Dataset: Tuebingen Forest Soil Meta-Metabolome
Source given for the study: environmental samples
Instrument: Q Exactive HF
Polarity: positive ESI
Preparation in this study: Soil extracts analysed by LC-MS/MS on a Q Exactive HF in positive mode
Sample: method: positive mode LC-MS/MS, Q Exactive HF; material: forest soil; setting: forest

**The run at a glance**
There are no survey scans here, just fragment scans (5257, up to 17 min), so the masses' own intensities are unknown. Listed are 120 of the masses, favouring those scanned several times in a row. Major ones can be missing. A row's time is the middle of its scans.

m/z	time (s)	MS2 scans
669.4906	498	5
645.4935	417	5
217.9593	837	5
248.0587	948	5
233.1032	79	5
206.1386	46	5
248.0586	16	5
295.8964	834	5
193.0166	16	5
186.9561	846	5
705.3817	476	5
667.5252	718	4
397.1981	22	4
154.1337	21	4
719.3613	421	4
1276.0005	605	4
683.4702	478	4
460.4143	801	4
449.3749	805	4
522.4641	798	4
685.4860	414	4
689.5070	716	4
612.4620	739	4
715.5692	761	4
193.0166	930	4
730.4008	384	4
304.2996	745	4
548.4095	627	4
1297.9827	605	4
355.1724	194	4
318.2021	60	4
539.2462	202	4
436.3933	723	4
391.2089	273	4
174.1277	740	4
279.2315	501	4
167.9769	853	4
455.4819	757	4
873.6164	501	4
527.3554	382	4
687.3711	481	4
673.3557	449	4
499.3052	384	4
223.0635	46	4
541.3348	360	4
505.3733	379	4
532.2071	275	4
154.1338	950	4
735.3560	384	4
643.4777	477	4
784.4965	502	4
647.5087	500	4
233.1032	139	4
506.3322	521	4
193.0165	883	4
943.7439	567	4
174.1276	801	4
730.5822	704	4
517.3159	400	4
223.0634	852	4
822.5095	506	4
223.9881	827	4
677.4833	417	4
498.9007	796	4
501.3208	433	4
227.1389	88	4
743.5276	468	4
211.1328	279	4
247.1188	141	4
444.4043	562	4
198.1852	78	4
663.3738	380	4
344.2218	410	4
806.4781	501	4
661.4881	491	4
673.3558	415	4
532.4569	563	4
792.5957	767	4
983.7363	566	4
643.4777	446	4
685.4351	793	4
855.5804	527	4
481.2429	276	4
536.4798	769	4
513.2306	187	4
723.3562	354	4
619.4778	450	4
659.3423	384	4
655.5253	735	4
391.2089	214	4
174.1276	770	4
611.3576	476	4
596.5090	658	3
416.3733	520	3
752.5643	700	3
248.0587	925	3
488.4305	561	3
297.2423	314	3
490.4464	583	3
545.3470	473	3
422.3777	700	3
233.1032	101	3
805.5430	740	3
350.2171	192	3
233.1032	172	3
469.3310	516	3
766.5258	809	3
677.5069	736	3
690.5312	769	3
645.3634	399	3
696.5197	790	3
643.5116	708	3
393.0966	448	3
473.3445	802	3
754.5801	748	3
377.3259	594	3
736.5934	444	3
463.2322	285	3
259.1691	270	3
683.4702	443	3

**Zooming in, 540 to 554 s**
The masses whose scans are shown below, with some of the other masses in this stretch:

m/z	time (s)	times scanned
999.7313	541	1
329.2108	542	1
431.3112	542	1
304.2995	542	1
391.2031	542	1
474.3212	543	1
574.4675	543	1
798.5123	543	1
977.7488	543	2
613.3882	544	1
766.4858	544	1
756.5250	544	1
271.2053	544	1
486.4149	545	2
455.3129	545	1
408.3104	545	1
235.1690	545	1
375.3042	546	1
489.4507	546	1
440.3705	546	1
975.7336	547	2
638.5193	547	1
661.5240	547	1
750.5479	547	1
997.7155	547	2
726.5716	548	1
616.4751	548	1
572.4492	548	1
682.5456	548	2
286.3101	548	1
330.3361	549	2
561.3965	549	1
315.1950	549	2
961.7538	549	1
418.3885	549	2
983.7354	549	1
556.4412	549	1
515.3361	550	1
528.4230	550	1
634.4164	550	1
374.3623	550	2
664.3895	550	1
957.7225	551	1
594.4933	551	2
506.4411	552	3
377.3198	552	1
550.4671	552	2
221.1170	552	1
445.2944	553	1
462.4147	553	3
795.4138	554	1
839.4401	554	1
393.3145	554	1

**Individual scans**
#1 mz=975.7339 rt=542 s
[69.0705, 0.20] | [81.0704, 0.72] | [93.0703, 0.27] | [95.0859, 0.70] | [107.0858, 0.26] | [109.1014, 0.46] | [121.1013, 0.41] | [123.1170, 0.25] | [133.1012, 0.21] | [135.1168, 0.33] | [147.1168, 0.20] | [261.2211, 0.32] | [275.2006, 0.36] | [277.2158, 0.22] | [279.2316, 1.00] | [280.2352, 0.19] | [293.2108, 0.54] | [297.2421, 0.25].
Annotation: Low-mass fragments fit 109.1014 C8H13+, 107.0858 C8H11+, 95.0859 C7H11+, 93.0703 C7H9+, 81.0704 C6H9+. No formula scored well. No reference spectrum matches.

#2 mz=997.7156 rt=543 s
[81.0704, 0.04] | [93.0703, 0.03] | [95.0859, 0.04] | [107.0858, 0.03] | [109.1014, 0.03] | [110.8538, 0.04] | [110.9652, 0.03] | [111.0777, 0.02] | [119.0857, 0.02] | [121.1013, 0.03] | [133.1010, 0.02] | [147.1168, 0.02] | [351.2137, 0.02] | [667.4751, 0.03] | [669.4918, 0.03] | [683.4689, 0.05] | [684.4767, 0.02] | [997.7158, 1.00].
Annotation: Low-mass fragments fit 119.0857 C9H11+, 109.1014 C8H13+, 107.0858 C8H11+, 95.0859 C7H11+, 93.0703 C7H9+. No formula scored well. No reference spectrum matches.

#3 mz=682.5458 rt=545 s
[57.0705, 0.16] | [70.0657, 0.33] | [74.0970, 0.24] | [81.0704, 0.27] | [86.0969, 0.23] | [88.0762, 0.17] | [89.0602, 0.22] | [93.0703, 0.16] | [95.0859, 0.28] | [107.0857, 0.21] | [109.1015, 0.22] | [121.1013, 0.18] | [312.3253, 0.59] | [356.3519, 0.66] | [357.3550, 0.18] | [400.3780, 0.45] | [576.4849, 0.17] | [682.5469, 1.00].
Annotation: Low-mass fragments fit 109.1015 C8H13+, 95.0859 C7H11+, 86.0969 C5H12N+, 81.0704 C6H9+, 74.0970 C4H12N+. Possible markers: 86.0969 (leucine or isoleucine immonium). No formula scored well. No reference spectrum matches.

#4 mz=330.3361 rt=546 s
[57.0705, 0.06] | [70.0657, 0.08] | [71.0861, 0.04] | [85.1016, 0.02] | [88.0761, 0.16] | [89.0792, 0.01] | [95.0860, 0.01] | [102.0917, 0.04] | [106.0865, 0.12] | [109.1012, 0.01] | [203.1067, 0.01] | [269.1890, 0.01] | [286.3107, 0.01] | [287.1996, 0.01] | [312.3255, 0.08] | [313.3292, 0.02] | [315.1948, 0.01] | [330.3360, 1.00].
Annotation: The ion is C20H44NO2+.

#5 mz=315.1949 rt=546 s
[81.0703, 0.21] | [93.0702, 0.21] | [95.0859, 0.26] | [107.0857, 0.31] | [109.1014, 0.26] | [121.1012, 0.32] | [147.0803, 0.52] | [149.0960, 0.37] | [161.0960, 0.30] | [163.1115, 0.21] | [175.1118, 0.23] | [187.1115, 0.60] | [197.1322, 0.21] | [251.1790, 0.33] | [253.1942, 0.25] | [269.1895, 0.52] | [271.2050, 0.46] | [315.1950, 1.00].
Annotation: The ion is C20H27O3+.

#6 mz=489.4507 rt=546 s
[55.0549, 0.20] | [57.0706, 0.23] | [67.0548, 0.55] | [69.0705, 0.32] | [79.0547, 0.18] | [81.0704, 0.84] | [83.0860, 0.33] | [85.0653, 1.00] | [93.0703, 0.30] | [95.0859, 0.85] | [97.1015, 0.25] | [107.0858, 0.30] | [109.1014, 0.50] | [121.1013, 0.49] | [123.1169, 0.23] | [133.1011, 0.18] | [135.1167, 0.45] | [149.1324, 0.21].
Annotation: Likely formula C29H60O5 ([M+H]+, ion C29H61O5+).

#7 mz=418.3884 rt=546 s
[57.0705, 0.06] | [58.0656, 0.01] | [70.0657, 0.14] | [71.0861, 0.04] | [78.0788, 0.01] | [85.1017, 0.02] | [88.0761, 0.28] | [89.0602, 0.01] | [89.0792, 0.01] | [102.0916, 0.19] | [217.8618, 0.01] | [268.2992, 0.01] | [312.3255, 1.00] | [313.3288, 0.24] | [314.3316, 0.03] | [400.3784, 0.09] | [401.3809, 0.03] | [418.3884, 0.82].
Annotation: Likely formula C24H51NO4 ([M+H]+, ion C24H52NO4+).
Possible structures for C24H51NO4 [M+H]+ (probability): CCCCCCCCCCCCCCCCN(CCO)CCOCCOCCO (in silico) 0.20 | something else 0.80

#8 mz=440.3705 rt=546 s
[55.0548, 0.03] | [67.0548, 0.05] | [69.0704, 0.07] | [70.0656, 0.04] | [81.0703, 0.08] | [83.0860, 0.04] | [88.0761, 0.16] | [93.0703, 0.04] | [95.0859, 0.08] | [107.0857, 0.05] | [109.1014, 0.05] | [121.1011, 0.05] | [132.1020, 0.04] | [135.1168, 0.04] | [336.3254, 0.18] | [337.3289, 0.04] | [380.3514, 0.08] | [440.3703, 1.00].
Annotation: Elutes with scan 7, and the two masses fit one molecule, C24H51NO4, as [M+H]+ there and [M+Na]+ here. The ion is then C24H51NNaO4+.

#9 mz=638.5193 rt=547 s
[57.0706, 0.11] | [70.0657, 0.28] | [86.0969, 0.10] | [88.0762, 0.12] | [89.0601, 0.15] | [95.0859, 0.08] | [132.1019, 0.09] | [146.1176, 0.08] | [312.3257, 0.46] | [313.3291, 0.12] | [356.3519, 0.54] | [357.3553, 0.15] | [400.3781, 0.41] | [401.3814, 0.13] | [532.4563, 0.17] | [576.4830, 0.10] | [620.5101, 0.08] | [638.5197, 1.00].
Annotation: Mass differences fit H2O to 620.5101. Low-mass fragments fit 132.1019 C6H14NO2+, 95.0859 C7H11+, 89.0601 C4H9O2+, 88.0762 C4H10NO+, 86.0969 C5H12N+. Possible markers: 89.0601 (polyethylene glycol unit), 86.0969 (leucine or isoleucine immonium). Formula candidates: C34H72NO9+, score 0.90. The first would be C34H71NO9 as [M+H]+. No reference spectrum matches.

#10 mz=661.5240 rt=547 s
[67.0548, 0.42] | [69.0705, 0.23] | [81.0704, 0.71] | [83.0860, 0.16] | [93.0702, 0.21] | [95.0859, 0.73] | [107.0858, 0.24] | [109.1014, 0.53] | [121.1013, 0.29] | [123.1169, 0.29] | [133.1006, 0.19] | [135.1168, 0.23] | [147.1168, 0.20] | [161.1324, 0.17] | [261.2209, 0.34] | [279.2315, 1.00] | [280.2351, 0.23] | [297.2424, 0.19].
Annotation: Low-mass fragments fit 109.1014 C8H13+, 107.0858 C8H11+, 95.0859 C7H11+, 93.0702 C7H9+, 81.0704 C6H9+. No formula scored well. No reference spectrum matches.

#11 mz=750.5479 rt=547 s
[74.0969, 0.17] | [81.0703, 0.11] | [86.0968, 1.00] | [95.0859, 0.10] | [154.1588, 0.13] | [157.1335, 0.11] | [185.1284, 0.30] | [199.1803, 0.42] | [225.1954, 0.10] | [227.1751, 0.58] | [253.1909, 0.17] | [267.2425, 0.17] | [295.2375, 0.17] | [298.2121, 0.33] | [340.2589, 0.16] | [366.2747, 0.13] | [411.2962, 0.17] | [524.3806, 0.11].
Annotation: Likely formula C39H71N7O7 ([M+H]+, ion C39H72N7O7+). Likely class: Carboxylic acids and derivatives.
Possible structures for C39H71N7O7 [M+H]+ (probability): CC(C)CC1NC(=O)C(C)NC(=O)C(CC(C)C)NC(=O)C(CC(C)C)NC(=O)C(CC(C)C)NC(=O)C(CC(C)C)NC(=O)C(CC(C)C)NC1=O (in silico) 0.13 | something else 0.87

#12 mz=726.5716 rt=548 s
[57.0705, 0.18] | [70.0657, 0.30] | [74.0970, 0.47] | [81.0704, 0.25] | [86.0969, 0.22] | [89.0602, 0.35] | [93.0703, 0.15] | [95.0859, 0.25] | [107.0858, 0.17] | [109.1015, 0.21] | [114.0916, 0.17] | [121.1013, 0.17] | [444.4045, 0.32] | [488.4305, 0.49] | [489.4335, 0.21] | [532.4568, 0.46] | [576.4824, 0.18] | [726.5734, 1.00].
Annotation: Low-mass fragments fit 109.1015 C8H13+, 95.0859 C7H11+, 89.0602 C4H9O2+, 86.0969 C5H12N+, 81.0704 C6H9+. Possible markers: 89.0602 (polyethylene glycol unit), 86.0969 (leucine or isoleucine immonium). No formula scored well. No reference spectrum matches.

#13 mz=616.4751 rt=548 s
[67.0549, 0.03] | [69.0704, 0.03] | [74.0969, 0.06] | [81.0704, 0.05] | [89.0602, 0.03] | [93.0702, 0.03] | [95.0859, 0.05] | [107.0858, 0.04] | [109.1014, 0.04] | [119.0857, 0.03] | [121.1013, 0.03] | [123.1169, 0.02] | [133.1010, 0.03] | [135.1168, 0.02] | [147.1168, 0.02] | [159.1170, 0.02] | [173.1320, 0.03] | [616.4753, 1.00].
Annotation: Low-mass fragments fit 109.1014 C8H13+, 107.0858 C8H11+, 95.0859 C7H11+, 81.0704 C6H9+, 74.0969 C4H12N+. No formula scored well. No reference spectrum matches.

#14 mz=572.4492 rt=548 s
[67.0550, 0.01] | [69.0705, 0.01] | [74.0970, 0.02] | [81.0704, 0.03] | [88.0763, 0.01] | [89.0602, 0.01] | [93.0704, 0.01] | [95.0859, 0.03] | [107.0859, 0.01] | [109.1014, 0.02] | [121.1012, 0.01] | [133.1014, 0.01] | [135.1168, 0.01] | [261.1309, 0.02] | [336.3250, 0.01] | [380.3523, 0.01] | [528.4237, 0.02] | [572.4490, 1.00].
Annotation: Low-mass fragments fit 109.1014 C8H13+, 107.0859 C8H11+, 95.0859 C7H11+, 93.0704 C7H9+, 81.0704 C6H9+. No formula scored well. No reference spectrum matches.

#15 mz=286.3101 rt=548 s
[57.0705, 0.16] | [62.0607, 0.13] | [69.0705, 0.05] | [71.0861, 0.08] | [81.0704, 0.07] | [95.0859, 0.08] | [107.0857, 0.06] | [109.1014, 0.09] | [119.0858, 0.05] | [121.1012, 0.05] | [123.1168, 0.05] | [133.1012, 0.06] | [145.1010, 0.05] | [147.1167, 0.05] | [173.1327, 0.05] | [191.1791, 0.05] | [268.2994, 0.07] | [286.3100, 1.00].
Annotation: Mass differences fit H2O to 268.2994. Ion formula probably C18H40NO+.

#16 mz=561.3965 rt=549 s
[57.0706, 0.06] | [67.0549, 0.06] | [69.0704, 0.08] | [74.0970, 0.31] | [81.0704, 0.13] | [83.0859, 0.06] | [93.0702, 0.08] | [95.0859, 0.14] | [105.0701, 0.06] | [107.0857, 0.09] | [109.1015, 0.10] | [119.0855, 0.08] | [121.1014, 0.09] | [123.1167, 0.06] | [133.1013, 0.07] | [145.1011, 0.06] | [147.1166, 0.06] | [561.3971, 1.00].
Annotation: Ion formula probably C28H58NaO9+. Another ion of the same compound would help confirm this.

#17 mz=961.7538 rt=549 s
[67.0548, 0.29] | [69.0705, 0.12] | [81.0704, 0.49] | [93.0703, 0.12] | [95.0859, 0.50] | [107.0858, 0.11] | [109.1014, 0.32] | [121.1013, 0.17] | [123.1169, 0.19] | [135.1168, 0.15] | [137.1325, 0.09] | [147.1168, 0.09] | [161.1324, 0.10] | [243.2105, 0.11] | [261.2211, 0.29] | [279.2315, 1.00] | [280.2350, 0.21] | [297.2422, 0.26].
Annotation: Low-mass fragments fit 109.1014 C8H13+, 107.0858 C8H11+, 95.0859 C7H11+, 93.0703 C7H9+, 81.0704 C6H9+. No formula scored well. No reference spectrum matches.

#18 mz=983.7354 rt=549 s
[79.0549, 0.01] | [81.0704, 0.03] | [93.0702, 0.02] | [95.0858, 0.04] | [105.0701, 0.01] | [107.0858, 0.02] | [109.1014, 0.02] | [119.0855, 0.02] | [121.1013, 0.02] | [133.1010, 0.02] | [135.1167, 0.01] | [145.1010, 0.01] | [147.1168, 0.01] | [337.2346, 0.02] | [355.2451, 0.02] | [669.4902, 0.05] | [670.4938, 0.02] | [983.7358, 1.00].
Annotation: Low-mass fragments fit 109.1014 C8H13+, 107.0858 C8H11+, 95.0858 C7H11+, 93.0702 C7H9+, 81.0704 C6H9+. No formula scored well. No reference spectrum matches.

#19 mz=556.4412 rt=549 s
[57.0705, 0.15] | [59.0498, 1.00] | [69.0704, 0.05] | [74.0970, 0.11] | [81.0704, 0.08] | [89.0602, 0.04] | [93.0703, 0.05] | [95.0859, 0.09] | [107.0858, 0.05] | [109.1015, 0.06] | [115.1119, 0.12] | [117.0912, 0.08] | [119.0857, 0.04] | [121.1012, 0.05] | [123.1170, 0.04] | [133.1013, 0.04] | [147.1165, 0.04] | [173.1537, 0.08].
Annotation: Tentatively Octaethylene glycol monododecyl ether, CCCCCCCCCCCCOCCOCCOCCOCCOCCOCCOCCOCCO or a related isomer (C28H58O9, [M+NH4]+). This scan alone may not settle the call.

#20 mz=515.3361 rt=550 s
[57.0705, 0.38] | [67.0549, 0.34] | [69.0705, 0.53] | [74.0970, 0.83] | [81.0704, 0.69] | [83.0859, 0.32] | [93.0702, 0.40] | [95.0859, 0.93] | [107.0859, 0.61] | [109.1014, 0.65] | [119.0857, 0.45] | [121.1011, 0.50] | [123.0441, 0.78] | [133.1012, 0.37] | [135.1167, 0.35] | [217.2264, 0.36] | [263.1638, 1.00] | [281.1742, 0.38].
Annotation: Ion formula probably C31H47O6+.

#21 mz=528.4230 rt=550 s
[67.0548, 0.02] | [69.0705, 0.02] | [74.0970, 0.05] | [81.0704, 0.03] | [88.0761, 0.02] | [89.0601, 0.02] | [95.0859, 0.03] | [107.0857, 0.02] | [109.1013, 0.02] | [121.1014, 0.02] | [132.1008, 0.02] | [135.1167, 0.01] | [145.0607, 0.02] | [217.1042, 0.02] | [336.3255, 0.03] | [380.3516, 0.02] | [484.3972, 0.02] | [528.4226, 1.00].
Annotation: Low-mass fragments fit 107.0857 C8H11+, 95.0859 C7H11+, 89.0601 C4H9O2+, 88.0761 C4H10NO+, 74.0970 C4H12N+. Possible markers: 89.0601 (polyethylene glycol unit). No formula scored well. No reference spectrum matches.

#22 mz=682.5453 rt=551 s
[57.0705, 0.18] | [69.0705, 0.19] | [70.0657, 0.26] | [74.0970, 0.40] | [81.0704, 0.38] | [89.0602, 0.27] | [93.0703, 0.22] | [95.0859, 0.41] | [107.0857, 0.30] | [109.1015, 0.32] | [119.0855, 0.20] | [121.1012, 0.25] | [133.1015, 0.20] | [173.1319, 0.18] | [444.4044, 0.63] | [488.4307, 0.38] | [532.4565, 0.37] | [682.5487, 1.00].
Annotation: Low-mass fragments fit 109.1015 C8H13+, 107.0857 C8H11+, 95.0859 C7H11+, 89.0602 C4H9O2+, 81.0704 C6H9+. Possible markers: 89.0602 (polyethylene glycol unit). No formula scored well. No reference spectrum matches.

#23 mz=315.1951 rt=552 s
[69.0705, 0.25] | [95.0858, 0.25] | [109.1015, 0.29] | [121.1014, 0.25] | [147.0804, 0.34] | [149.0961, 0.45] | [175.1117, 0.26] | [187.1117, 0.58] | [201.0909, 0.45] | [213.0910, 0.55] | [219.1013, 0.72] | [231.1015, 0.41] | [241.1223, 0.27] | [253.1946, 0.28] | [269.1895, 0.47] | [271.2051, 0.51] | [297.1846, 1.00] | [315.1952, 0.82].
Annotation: The ion is C20H27O3+.

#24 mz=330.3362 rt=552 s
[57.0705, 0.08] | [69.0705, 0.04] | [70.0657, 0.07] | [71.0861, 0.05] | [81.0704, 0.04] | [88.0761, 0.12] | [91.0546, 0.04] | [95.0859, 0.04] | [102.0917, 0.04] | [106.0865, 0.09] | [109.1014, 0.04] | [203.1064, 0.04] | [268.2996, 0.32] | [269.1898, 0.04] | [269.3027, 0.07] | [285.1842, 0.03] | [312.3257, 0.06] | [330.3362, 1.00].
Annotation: The ion is C20H44NO2+.

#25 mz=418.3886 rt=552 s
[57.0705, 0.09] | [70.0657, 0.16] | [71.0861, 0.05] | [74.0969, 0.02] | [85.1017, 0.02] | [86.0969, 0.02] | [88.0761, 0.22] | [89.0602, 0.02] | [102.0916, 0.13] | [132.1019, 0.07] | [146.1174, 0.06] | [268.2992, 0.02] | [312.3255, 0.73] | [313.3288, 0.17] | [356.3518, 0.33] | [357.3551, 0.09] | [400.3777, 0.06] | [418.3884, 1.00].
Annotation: Ion formula probably C24H52NO4+.

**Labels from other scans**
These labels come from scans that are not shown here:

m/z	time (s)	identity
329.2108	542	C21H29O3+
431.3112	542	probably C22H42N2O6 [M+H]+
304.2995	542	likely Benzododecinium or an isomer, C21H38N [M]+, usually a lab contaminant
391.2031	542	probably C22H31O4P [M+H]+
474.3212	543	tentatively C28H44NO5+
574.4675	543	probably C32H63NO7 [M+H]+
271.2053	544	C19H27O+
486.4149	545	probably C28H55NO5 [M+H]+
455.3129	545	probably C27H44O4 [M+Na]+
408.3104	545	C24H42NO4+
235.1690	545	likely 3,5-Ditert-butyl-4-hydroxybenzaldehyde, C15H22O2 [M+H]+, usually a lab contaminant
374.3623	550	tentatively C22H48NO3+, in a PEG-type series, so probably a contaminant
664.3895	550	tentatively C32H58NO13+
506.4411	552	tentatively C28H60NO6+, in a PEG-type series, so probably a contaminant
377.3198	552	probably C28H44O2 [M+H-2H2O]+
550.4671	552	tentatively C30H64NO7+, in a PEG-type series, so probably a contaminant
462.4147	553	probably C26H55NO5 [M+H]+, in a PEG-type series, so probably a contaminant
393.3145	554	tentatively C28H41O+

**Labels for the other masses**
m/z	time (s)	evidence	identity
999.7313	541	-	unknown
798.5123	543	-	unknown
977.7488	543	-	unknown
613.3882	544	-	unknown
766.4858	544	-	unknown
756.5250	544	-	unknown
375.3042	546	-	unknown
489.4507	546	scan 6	probably C29H60O5 [M+H]+
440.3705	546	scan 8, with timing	probably [M+Na]+ of the molecule that gives 418.3885 (C24H51NO4), in a PEG-type series, so probably a contaminant
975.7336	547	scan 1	unknown
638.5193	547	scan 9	unknown
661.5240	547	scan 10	unknown
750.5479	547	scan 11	probably C39H71N7O7 [M+H]+
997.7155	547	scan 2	unknown
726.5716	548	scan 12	unknown
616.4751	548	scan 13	unknown
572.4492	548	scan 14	unknown
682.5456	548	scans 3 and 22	unknown
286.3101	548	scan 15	tentatively C18H40NO+, in a PEG-type series, so probably a contaminant
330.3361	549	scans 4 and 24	C20H44NO2+, in a PEG-type series, so probably a contaminant
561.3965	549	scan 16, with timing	probably [M+Na]+ of the molecule that gives 556.4412 (tentatively Octaethylene glycol monododecyl ether or an isomer), usually a lab contaminant
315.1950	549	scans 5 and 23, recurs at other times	C20H27O3+ (perhaps background, or a peak's tail)
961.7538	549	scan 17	unknown
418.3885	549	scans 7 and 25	probably C24H51NO4 [M+H]+, in a PEG-type series, so probably a contaminant
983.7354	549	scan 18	unknown
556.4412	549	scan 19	tentatively Octaethylene glycol monododecyl ether or an isomer, C28H58O9 [M+NH4]+, usually a lab contaminant
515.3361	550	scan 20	tentatively C31H47O6+
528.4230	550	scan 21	unknown
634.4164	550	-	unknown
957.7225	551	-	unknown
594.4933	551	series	probably a PEG-type polymer or detergent, in a series 44.026 Da apart in neutral mass
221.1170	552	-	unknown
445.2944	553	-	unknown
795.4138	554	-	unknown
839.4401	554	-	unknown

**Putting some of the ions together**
- At 549 s, 2 masses probably come from one molecule, C24H51NO4, in a PEG-type series, so probably a contaminant: 418.3885 [M+H]+ and 440.3705 [M+Na]+.
- At 549 s, 2 masses probably come from one molecule, tentatively Octaethylene glycol monododecyl ether or an isomer (C28H58O9), usually a lab contaminant: 556.4412 [M+NH4]+ and 561.3965 [M+Na]+.